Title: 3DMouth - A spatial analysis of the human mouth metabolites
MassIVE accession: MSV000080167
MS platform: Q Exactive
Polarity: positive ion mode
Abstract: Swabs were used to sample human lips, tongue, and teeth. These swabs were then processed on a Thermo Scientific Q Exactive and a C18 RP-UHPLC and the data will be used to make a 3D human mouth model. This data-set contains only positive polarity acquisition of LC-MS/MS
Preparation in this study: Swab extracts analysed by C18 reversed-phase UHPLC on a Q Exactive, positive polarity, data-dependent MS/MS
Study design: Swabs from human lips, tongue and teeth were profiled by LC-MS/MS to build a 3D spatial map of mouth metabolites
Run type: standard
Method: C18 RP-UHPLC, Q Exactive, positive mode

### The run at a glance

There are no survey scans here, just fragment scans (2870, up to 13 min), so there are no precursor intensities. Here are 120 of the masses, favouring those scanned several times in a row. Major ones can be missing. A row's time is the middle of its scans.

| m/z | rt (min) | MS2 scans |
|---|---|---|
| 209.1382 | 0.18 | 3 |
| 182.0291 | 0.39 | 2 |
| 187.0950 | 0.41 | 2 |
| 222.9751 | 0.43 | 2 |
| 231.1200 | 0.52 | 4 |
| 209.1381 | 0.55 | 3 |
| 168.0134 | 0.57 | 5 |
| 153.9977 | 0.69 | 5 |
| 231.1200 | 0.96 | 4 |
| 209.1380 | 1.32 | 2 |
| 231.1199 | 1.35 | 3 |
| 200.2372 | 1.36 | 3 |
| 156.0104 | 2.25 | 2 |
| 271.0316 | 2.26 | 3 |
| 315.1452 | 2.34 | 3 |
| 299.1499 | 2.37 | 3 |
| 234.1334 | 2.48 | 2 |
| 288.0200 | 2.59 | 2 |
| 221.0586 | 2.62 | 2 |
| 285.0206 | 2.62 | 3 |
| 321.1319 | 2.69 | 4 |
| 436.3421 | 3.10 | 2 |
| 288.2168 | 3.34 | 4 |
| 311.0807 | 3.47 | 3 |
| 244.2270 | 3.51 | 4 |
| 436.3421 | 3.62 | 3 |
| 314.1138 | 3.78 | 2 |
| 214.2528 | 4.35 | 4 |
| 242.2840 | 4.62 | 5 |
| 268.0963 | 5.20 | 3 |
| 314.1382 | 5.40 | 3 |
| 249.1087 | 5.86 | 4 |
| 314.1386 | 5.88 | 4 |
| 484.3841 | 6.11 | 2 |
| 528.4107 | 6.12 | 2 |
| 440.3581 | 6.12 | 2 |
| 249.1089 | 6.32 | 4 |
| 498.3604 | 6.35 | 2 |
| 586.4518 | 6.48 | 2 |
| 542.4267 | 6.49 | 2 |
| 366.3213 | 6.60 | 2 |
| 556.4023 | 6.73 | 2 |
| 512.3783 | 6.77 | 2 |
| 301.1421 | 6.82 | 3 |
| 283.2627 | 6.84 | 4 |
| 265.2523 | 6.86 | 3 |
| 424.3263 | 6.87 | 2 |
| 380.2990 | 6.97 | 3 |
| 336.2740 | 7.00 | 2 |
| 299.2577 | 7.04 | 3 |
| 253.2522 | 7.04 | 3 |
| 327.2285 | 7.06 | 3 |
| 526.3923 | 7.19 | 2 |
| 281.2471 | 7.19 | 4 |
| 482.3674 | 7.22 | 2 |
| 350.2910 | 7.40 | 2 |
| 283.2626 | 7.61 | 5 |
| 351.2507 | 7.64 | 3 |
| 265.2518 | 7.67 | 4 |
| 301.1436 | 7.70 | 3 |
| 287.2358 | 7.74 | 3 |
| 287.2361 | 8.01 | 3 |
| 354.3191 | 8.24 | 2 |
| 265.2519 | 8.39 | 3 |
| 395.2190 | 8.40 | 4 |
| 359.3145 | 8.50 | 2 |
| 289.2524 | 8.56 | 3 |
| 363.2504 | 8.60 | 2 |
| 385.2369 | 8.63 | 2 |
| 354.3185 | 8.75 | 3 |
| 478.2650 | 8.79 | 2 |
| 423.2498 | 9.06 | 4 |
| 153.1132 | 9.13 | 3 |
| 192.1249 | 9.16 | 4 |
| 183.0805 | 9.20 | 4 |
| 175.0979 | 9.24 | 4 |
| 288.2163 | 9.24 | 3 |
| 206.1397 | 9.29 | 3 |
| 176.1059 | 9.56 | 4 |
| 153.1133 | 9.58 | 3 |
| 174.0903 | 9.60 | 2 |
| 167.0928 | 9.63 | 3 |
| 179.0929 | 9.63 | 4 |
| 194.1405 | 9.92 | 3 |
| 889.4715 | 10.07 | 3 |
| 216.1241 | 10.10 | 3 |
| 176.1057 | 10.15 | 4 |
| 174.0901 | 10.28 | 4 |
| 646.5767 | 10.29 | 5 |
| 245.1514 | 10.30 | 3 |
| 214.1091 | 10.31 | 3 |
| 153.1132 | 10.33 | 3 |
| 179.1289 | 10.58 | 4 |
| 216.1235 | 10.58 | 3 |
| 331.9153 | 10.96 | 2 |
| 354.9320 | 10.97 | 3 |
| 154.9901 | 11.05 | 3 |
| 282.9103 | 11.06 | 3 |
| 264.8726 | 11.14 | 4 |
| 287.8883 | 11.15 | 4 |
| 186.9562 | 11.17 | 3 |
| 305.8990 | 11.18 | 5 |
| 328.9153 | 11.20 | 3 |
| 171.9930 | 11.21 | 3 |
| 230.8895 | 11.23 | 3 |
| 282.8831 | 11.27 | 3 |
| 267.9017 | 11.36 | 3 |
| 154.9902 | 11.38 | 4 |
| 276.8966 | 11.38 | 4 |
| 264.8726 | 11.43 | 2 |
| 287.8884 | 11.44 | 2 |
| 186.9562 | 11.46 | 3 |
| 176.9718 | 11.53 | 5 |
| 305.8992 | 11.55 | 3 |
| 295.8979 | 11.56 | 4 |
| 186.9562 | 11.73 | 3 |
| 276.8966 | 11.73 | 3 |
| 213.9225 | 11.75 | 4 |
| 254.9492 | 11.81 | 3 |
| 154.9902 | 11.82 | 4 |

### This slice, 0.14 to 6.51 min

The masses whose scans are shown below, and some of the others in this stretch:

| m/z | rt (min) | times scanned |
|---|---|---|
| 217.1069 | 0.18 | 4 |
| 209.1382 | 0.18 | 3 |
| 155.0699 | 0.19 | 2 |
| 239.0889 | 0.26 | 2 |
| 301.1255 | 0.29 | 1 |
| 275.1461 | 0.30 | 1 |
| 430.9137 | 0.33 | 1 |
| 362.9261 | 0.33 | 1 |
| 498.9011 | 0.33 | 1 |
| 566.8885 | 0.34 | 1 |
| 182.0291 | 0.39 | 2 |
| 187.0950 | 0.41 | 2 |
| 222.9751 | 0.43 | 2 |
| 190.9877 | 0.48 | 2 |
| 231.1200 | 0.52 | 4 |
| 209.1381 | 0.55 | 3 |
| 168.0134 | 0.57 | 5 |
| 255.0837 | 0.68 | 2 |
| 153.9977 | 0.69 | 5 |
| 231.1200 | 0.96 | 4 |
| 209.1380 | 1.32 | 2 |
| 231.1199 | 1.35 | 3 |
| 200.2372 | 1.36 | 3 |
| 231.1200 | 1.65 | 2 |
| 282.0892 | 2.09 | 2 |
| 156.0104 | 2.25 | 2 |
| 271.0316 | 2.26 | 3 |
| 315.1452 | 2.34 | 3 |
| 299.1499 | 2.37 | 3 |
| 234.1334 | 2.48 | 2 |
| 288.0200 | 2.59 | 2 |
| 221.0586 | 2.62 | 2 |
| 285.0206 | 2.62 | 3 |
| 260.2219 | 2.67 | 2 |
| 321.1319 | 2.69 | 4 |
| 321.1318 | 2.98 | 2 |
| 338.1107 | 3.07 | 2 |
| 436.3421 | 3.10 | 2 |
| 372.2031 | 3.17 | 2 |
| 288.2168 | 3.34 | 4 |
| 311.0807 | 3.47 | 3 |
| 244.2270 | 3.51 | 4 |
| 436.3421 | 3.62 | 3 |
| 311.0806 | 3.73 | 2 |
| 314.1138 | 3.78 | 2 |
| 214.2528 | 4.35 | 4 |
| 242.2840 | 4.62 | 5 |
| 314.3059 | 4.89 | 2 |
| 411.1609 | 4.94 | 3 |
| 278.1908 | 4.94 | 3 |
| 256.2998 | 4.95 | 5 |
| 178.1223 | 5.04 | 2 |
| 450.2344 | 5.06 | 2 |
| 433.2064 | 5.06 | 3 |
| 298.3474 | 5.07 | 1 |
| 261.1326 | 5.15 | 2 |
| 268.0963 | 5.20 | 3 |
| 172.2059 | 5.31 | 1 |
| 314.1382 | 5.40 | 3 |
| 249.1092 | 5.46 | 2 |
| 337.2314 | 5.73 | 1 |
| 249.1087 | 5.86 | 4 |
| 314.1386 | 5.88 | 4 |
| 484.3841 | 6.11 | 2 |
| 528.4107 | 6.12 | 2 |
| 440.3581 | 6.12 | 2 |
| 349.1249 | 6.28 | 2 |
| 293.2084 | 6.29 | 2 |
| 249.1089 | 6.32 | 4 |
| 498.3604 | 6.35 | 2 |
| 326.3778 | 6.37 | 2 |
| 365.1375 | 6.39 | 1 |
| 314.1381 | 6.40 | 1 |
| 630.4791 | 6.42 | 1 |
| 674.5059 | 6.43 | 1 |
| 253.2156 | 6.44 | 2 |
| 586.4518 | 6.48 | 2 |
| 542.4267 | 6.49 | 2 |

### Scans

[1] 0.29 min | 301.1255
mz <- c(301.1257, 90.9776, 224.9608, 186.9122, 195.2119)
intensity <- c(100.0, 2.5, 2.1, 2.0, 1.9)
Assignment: Tentative composition C12H22NaO7+. A better scan would help confirm this.

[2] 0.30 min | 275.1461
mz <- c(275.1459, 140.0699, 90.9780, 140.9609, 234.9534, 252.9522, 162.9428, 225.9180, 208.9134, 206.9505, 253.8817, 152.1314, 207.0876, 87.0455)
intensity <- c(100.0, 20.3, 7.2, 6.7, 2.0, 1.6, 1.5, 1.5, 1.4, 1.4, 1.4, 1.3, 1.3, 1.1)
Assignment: Reads as inorganic or metal-containing ion. A better scan would help confirm this.

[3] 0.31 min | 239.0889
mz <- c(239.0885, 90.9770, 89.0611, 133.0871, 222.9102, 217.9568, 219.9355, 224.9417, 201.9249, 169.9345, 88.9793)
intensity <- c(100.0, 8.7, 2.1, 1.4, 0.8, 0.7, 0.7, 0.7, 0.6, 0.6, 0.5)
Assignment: Reads as inorganic or metal-containing ion. A better scan would help confirm this.

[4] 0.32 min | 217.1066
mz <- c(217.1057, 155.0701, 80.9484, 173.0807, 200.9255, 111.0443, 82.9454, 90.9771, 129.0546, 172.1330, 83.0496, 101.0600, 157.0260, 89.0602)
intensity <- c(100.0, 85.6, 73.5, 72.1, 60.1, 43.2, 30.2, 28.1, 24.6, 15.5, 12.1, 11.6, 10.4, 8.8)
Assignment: C10H17O5+; most likely C10H16O5 as [M+H]+. No structure assigned. A better scan would help confirm this.
Structure candidates, most likely first:
- 0.15 Lactone G (AA-DEG), O=C1CCCCC(=O)OCCOCCO1 as [M+H]+
- 0.15 bis(2-hydroxyethyl) hexanedioate, O=C(CCCCC(=O)OCCO)OCCO as [M+H-H2O]+
- 0.07 6-[2-(2-hydroxyethoxy)ethoxy]-6-oxohexanoic acid, O=C(O)CCCCC(=O)OCCOCCO as [M+H-H2O]+
- 0.63 something else
Peak formulas, by exact mass:
- 83.0496 = C5H7O+
- 89.0602 = C4H9O2+
- 101.0600 = C5H9O2+
- 111.0443 = C6H7O2+
- 129.0546 = C6H9O3+ (C4H8O2 lost)
- 155.0701 = C8H11O3+ (C2H6O2 lost)
- 173.0807 = C8H13O4+ (C2H4O lost)
- 217.1057 = C10H17O5+ (precursor)

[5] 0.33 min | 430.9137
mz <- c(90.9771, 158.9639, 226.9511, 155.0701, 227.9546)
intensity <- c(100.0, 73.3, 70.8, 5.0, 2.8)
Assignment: Reads as salt cluster ion.

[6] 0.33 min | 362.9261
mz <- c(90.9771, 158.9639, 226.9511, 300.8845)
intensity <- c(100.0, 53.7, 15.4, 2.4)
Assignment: Reads as salt cluster ion.

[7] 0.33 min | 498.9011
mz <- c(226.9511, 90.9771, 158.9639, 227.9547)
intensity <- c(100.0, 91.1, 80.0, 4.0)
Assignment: Reads as salt cluster ion.

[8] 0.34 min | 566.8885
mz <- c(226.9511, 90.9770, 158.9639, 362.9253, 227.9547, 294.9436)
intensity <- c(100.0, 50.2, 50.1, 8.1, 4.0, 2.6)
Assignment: Reads as salt cluster ion.

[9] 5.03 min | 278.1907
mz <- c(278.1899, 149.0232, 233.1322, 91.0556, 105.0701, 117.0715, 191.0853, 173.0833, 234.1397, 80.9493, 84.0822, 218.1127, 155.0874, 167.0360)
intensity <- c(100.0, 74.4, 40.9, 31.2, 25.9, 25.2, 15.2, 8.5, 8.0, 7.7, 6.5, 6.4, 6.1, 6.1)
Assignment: Ion formula C20H24N+; adduct and structure open. Likely class: Dibenzocycloheptenes.
Peak formulas, by exact mass:
- 84.0822 = C5H10N+
- 91.0556 = C7H7+
- 105.0701 = C8H9+
- 117.0715 = C9H9+
- 155.0874 = C12H11+
- 191.0853 = C15H11+ (C5H13N lost)
- 233.1322 = C18H17+ (C2H7N lost)
- 278.1899 = C20H24N+ (precursor)

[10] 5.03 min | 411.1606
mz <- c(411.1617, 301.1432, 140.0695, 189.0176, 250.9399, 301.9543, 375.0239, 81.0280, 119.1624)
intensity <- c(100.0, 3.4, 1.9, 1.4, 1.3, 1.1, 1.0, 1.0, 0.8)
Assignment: Ion formula C18H28NaO9+; adduct and structure open. Another ion of the same compound would help confirm this.

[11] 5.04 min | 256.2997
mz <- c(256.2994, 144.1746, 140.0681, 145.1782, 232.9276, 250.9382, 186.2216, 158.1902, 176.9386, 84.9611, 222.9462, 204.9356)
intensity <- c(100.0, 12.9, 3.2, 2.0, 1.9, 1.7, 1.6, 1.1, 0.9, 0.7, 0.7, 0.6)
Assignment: Ion formula C17H38N+; adduct and structure open. Likely class: Organonitrogen compounds. A better scan would help confirm this.
Peak formulas, by exact mass:
- 144.1746 = C9H22N+
- 158.1902 = C10H24N+ (C7H14 lost)
- 186.2216 = C12H28N+ (C5H10 lost)
- 256.2994 = C17H38N+ (precursor)

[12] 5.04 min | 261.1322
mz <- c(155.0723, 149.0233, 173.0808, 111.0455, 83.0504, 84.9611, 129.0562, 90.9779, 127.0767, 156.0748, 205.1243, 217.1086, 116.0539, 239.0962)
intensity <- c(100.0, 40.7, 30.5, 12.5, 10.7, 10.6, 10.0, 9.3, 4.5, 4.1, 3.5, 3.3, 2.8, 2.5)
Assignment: Likely magnesium adduct ion: MgC12H19N3O2+.

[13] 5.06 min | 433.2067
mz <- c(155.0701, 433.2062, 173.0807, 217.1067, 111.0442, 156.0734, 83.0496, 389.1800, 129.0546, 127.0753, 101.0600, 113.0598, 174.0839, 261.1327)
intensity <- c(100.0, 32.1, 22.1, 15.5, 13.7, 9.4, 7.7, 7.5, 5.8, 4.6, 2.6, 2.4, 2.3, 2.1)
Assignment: [M+H]+ of C20H32O10; best candidate, uncertain: 1,4,7,14,17,20-hexaoxacyclohexacosane-8,13,21,26-tetrone, O=C1CCCCC(=O)OCCOCCOC(=O)CCCCC(=O)OCCOCCO1.
Structure candidates for C20H32O10 [M+H]+, most likely first:
- 0.67 1,4,7,14,17,20-hexaoxacyclohexacosane-8,13,21,26-tetrone, O=C1CCCCC(=O)OCCOCCOC(=O)CCCCC(=O)OCCOCCO1
- 0.33 something else
Peak formulas, by exact mass:
- 83.0496 = C5H7O+
- 111.0442 = C6H7O2+
- 127.0753 = C7H11O2+
- 129.0546 = C6H9O3+
- 155.0701 = C8H11O3+
- 173.0807 = C8H13O4+
- 217.1067 = C10H17O5+
- 389.1800 = C18H29O9+ (C2H4O lost)
- 433.2062 = C20H33O10+ (precursor)

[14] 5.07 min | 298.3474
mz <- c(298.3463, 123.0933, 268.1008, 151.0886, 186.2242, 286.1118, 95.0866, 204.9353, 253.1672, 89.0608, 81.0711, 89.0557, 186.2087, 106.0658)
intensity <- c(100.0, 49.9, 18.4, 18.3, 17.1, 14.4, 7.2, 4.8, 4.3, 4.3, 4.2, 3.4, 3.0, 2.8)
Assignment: Tentative composition C20H44N+.

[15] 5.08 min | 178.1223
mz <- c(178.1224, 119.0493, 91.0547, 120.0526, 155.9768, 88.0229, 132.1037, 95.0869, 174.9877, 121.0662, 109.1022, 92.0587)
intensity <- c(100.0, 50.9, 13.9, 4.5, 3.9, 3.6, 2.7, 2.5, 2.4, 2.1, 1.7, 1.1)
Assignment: Ion formula C11H16NO+; adduct and structure open. A better scan would help confirm this.
Peak formulas, by exact mass:
- 91.0547 = C7H7+ (C4H9NO lost)
- 95.0869 = C7H11+ (C4H5NO lost)
- 119.0493 = C8H7O+ (C3H9N lost)
- 121.0662 = C8H9O+ (C3H7N lost)
- 178.1224 = C11H16NO+ (precursor)

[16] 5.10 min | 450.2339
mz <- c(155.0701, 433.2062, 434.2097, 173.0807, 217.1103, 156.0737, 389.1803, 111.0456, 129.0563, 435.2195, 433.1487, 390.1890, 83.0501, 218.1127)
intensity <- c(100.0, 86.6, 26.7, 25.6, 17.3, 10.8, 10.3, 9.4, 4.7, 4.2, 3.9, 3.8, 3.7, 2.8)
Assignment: Likely 1,4,7,14,17,20-hexaoxacyclohexacosane-8,13,21,26-tetrone, O=C1CCCCC(=O)OCCOCCOC(=O)CCCCC(=O)OCCOCCO1 (C20H32O10, [M+NH4]+).
Structure candidates for C20H32O10 [M+NH4]+, most likely first:
- 0.74 1,4,7,14,17,20-hexaoxacyclohexacosane-8,13,21,26-tetrone, O=C1CCCCC(=O)OCCOCCOC(=O)CCCCC(=O)OCCOCCO1
- 0.26 something else
Peak formulas, by exact mass:
- 111.0456 = C6H7O2+
- 129.0563 = C6H9O3+
- 155.0701 = C8H11O3+
- 173.0807 = C8H13O4+
- 389.1803 = C18H29O9+ (C2H7NO lost)
- 433.2062 = C20H33O10+ (NH3 lost)

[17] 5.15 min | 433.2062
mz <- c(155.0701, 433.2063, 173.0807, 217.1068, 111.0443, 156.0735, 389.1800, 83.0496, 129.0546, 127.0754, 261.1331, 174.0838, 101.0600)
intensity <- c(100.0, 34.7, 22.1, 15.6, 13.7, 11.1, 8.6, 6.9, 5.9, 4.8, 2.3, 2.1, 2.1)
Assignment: [M+H]+ of C20H32O10; best candidate, uncertain: 1,4,7,14,17,20-hexaoxacyclohexacosane-8,13,21,26-tetrone, O=C1CCCCC(=O)OCCOCCOC(=O)CCCCC(=O)OCCOCCO1.
Structure candidates for C20H32O10 [M+H]+, most likely first:
- 0.67 1,4,7,14,17,20-hexaoxacyclohexacosane-8,13,21,26-tetrone, O=C1CCCCC(=O)OCCOCCOC(=O)CCCCC(=O)OCCOCCO1
- 0.33 something else
Peak formulas, by exact mass:
- 83.0496 = C5H7O+
- 111.0443 = C6H7O2+
- 127.0754 = C7H11O2+
- 129.0546 = C6H9O3+
- 155.0701 = C8H11O3+
- 173.0807 = C8H13O4+
- 217.1068 = C10H17O5+
- 389.1800 = C18H29O9+ (C2H4O lost)
- 433.2063 = C20H33O10+ (precursor)

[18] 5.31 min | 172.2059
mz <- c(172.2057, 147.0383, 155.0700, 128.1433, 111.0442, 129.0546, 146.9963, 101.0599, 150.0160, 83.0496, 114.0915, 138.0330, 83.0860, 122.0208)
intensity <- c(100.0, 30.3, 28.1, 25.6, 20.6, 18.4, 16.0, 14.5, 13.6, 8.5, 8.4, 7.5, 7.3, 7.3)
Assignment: Tentative composition C11H26N+. This spectrum alone may not be enough to confirm it. Much of the strong signal is not assigned to this ion.

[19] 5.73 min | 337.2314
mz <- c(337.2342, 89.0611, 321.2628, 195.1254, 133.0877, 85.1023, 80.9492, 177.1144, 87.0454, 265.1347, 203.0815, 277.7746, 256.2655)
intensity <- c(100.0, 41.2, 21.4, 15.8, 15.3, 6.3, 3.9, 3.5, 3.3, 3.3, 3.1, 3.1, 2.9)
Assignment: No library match. No formula scored well. By mass alone: 89.0611 C4H9O2+, 87.0454 C4H7O2+, 85.1023 C6H13+.

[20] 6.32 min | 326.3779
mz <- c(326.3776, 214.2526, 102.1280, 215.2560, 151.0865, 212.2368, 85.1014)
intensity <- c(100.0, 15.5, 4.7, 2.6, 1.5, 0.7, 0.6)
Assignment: Tentative composition C22H48N+.
Peak formulas, by exact mass:
- 102.1280 = C6H16N+
- 212.2368 = C14H30N+
- 214.2526 = C14H32N+
- 326.3776 = C22H48N+ (precursor)

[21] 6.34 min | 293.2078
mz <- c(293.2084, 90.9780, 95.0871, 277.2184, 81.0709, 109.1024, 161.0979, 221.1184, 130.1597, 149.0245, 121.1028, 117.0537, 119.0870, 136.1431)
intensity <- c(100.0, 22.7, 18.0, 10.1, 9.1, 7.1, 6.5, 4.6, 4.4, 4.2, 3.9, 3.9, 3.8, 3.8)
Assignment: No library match. No formula scored well. By mass alone: 130.1597 C8H20N+, 121.1028 C9H13+, 117.0537 C5H9O3+, 109.1024 C8H13+, 95.0871 C7H11+, 81.0709 C6H9+.

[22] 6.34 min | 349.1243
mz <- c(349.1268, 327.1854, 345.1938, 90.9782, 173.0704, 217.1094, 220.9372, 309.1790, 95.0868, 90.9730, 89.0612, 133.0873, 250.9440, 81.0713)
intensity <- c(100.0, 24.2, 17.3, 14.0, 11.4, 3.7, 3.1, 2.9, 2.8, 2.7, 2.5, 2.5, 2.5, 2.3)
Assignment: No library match. No formula scored well. By mass alone: 95.0868 C7H11+, 89.0612 C4H9O2+, 81.0713 C6H9+.

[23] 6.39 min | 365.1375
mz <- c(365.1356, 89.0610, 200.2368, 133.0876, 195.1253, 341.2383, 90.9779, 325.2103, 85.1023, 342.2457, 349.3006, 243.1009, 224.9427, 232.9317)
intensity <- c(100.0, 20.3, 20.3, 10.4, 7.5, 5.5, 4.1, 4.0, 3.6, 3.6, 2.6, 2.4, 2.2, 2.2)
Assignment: Ion formula C20H22NaO5+; adduct and structure open. Another ion of the same compound would help confirm this.

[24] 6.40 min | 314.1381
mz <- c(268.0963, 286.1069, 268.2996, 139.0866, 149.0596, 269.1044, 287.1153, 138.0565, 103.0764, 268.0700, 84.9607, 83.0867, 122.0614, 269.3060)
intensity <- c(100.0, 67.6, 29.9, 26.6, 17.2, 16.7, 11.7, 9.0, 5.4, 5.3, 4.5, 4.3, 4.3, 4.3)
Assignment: Likely Coumarin 314, CCOC(=O)c1cc2cc3c4c(c2oc1=O)CCCN4CCC3 (C18H19NO4, [M+H]+).
Structure candidates for C18H19NO4 [M+H]+, most likely first:
- 0.71 Coumarin 314, CCOC(=O)c1cc2cc3c4c(c2oc1=O)CCCN4CCC3
- 0.29 something else
Peak formulas, by exact mass:
- 83.0867 = C6H11+
- 103.0764 = C5H11O2+
- 122.0614 = C7H8NO+
- 138.0565 = C7H8NO2+
- 149.0596 = C9H9O2+
- 268.0963 = C16H14NO3+ (C2H6O lost)
- 286.1069 = C16H16NO4+ (C2H4 lost)

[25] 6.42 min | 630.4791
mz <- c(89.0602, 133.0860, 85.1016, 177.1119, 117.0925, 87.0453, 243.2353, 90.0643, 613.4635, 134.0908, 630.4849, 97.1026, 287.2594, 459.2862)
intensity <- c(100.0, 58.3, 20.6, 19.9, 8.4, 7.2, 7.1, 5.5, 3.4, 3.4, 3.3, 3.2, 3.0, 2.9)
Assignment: [M+NH4]+ of C31H64O11; a weak lead is CCCCCCCCCCCOCCOCCOCCOCCOCCOCCOCCOCCOCCOCCO or something close to it. Likely class: Organooxygen compounds.
Peak formulas, by exact mass:
- 85.1016 = C6H13+
- 87.0453 = C4H7O2+
- 89.0602 = C4H9O2+
- 117.0925 = C6H13O2+
- 133.0860 = C6H13O3+
- 177.1119 = C8H17O4+
- 243.2353 = C15H31O2+
- 630.4849 = C31H68NO11+ (precursor)

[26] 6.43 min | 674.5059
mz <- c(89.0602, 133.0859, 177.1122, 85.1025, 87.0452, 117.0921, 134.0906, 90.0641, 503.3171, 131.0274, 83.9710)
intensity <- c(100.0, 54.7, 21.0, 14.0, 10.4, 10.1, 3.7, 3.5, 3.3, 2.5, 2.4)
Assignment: [M+NH4]+ of C33H68O12; a weak lead is CCCCCCCCCCCOCCOCCOCCOCCOCCOCCOCCOCCOCCOCCOCCO or something close to it. Likely class: Organooxygen compounds.
Peak formulas, by exact mass:
- 85.1025 = C6H13+
- 87.0452 = C4H7O2+
- 89.0602 = C4H9O2+
- 117.0921 = C6H13O2+
- 133.0859 = C6H13O3+
- 177.1122 = C8H17O4+

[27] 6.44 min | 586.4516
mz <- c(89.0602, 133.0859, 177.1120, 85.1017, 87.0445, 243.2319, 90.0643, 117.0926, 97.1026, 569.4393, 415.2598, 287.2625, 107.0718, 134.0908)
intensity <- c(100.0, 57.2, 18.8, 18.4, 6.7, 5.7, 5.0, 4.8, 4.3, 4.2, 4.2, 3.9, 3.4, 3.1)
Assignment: [M+NH4]+ of C29H60O10; probably CCCCCCCCCCCOCCOCCOCCOCCOCCOCCOCCOCCOCCO or a near isomer.
Peak formulas, by exact mass:
- 85.1017 = C6H13+
- 87.0445 = C4H7O2+
- 89.0602 = C4H9O2+
- 97.1026 = C7H13+
- 117.0926 = C6H13O2+
- 133.0859 = C6H13O3+
- 177.1120 = C8H17O4+
- 243.2319 = C15H31O2+
- 415.2598 = C18H39O10+

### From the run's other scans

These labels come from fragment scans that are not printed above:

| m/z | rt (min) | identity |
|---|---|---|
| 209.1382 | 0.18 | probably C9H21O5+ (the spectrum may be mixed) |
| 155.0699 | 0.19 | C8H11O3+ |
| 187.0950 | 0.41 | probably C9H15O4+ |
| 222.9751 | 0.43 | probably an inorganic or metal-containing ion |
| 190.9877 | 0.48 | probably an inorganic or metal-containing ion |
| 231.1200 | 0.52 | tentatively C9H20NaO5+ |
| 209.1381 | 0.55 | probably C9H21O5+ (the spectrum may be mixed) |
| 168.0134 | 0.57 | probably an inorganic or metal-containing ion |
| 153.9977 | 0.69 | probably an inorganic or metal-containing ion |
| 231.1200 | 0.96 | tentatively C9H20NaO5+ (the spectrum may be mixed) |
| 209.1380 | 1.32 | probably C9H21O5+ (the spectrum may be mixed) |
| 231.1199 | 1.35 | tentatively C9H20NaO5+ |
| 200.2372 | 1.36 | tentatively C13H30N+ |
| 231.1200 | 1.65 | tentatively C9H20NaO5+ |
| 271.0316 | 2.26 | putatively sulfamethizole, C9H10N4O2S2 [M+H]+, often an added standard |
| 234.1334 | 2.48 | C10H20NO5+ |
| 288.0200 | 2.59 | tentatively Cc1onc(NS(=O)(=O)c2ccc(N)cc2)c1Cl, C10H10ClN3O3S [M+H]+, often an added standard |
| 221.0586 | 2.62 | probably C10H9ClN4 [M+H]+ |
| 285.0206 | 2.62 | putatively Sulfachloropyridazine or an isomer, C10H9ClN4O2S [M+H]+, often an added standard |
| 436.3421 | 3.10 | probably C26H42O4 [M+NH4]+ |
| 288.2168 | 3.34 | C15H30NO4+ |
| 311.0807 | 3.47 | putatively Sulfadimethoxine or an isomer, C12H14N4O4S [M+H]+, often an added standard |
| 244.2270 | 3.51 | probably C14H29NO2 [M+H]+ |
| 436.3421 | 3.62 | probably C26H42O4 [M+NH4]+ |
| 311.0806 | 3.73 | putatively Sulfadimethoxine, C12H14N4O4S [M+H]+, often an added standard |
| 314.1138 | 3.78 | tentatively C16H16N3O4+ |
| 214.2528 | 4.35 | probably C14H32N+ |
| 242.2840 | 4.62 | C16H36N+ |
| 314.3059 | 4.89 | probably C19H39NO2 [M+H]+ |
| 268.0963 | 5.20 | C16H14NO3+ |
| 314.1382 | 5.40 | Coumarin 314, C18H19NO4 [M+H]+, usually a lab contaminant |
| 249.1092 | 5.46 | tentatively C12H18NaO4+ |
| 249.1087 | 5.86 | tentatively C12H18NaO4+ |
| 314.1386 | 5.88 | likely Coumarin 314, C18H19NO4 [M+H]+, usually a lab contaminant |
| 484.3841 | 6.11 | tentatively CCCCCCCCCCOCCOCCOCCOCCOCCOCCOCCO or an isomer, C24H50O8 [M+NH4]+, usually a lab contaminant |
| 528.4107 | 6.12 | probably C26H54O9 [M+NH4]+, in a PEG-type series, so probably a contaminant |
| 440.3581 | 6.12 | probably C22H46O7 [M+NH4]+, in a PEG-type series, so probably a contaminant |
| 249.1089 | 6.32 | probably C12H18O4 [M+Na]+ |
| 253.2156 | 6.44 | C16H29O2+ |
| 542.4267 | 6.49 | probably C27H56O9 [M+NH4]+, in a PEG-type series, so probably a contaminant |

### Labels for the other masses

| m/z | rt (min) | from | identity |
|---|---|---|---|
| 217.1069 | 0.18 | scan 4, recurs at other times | probably C10H16O5 [M+H]+ (perhaps background, or a peak's tail) |
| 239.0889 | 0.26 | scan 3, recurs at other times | probably an inorganic or metal-containing ion (perhaps background, or a peak's tail) |
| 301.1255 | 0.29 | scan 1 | tentatively C12H22NaO7+ |
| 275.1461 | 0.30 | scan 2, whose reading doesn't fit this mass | unlabelled |
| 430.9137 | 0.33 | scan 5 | probably a salt cluster ion |
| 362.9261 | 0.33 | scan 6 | probably a salt cluster ion |
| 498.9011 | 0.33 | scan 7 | probably a salt cluster ion |
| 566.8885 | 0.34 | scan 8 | probably a salt cluster ion |
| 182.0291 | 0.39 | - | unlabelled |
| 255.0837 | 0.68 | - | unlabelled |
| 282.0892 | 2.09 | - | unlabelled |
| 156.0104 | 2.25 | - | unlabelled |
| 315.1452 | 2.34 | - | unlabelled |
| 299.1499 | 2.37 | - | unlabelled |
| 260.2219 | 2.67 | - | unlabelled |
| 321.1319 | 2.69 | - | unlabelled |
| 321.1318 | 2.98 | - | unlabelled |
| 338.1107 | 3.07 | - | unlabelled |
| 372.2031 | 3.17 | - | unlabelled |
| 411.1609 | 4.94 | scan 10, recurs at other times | probably C18H28NaO9+ (perhaps background, or a peak's tail) |
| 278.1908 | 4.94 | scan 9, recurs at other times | C20H24N+ (perhaps background, or a peak's tail) |
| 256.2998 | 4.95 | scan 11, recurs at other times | probably C17H38N+ (perhaps background, or a peak's tail) |
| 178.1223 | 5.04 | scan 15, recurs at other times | probably C11H16NO+ (perhaps background, or a peak's tail) |
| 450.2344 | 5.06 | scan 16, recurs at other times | likely 1,4,7,14,17,20-hexaoxacyclohexacosane-8,13,21,26-tetrone, C20H32O10 [M+NH4]+, usually a lab contaminant (perhaps background, or a peak's tail) |
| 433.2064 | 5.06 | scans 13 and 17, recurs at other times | tentatively 1,4,7,14,17,20-hexaoxacyclohexacosane-8,13,21,26-tetrone, C20H32O10 [M+H]+, usually a lab contaminant (perhaps background, or a peak's tail) |
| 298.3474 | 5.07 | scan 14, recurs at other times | tentatively C20H44N+ (perhaps background, or a peak's tail) |
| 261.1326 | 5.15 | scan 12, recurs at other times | probably a magnesium adduct ion (perhaps background, or a peak's tail) |
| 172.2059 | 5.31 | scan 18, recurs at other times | tentatively C11H26N+ (the spectrum may be mixed) (perhaps background, or a peak's tail) |
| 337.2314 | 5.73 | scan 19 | unlabelled |
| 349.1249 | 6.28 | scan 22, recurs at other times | unlabelled (perhaps background, or a peak's tail) |
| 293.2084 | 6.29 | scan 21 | unlabelled |
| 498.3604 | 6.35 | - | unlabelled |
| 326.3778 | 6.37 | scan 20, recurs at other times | tentatively C22H48N+ (perhaps background, or a peak's tail) |
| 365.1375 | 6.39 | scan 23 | probably C20H22NaO5+ |
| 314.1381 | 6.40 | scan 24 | likely Coumarin 314, C18H19NO4 [M+H]+, usually a lab contaminant |
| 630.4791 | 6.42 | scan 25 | tentatively CCCCCCCCCCCOCCOCCOCCOCCOCCOCCOCCOCCOCCOCCO or an isomer, C31H64O11 [M+NH4]+, usually a lab contaminant |
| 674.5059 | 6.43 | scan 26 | tentatively CCCCCCCCCCCOCCOCCOCCOCCOCCOCCOCCOCCOCCOCCOCCO or an isomer, C33H68O12 [M+NH4]+, usually a lab contaminant |
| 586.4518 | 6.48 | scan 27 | likely CCCCCCCCCCCOCCOCCOCCOCCOCCOCCOCCOCCOCCO or an isomer, C29H60O10 [M+NH4]+, usually a lab contaminant |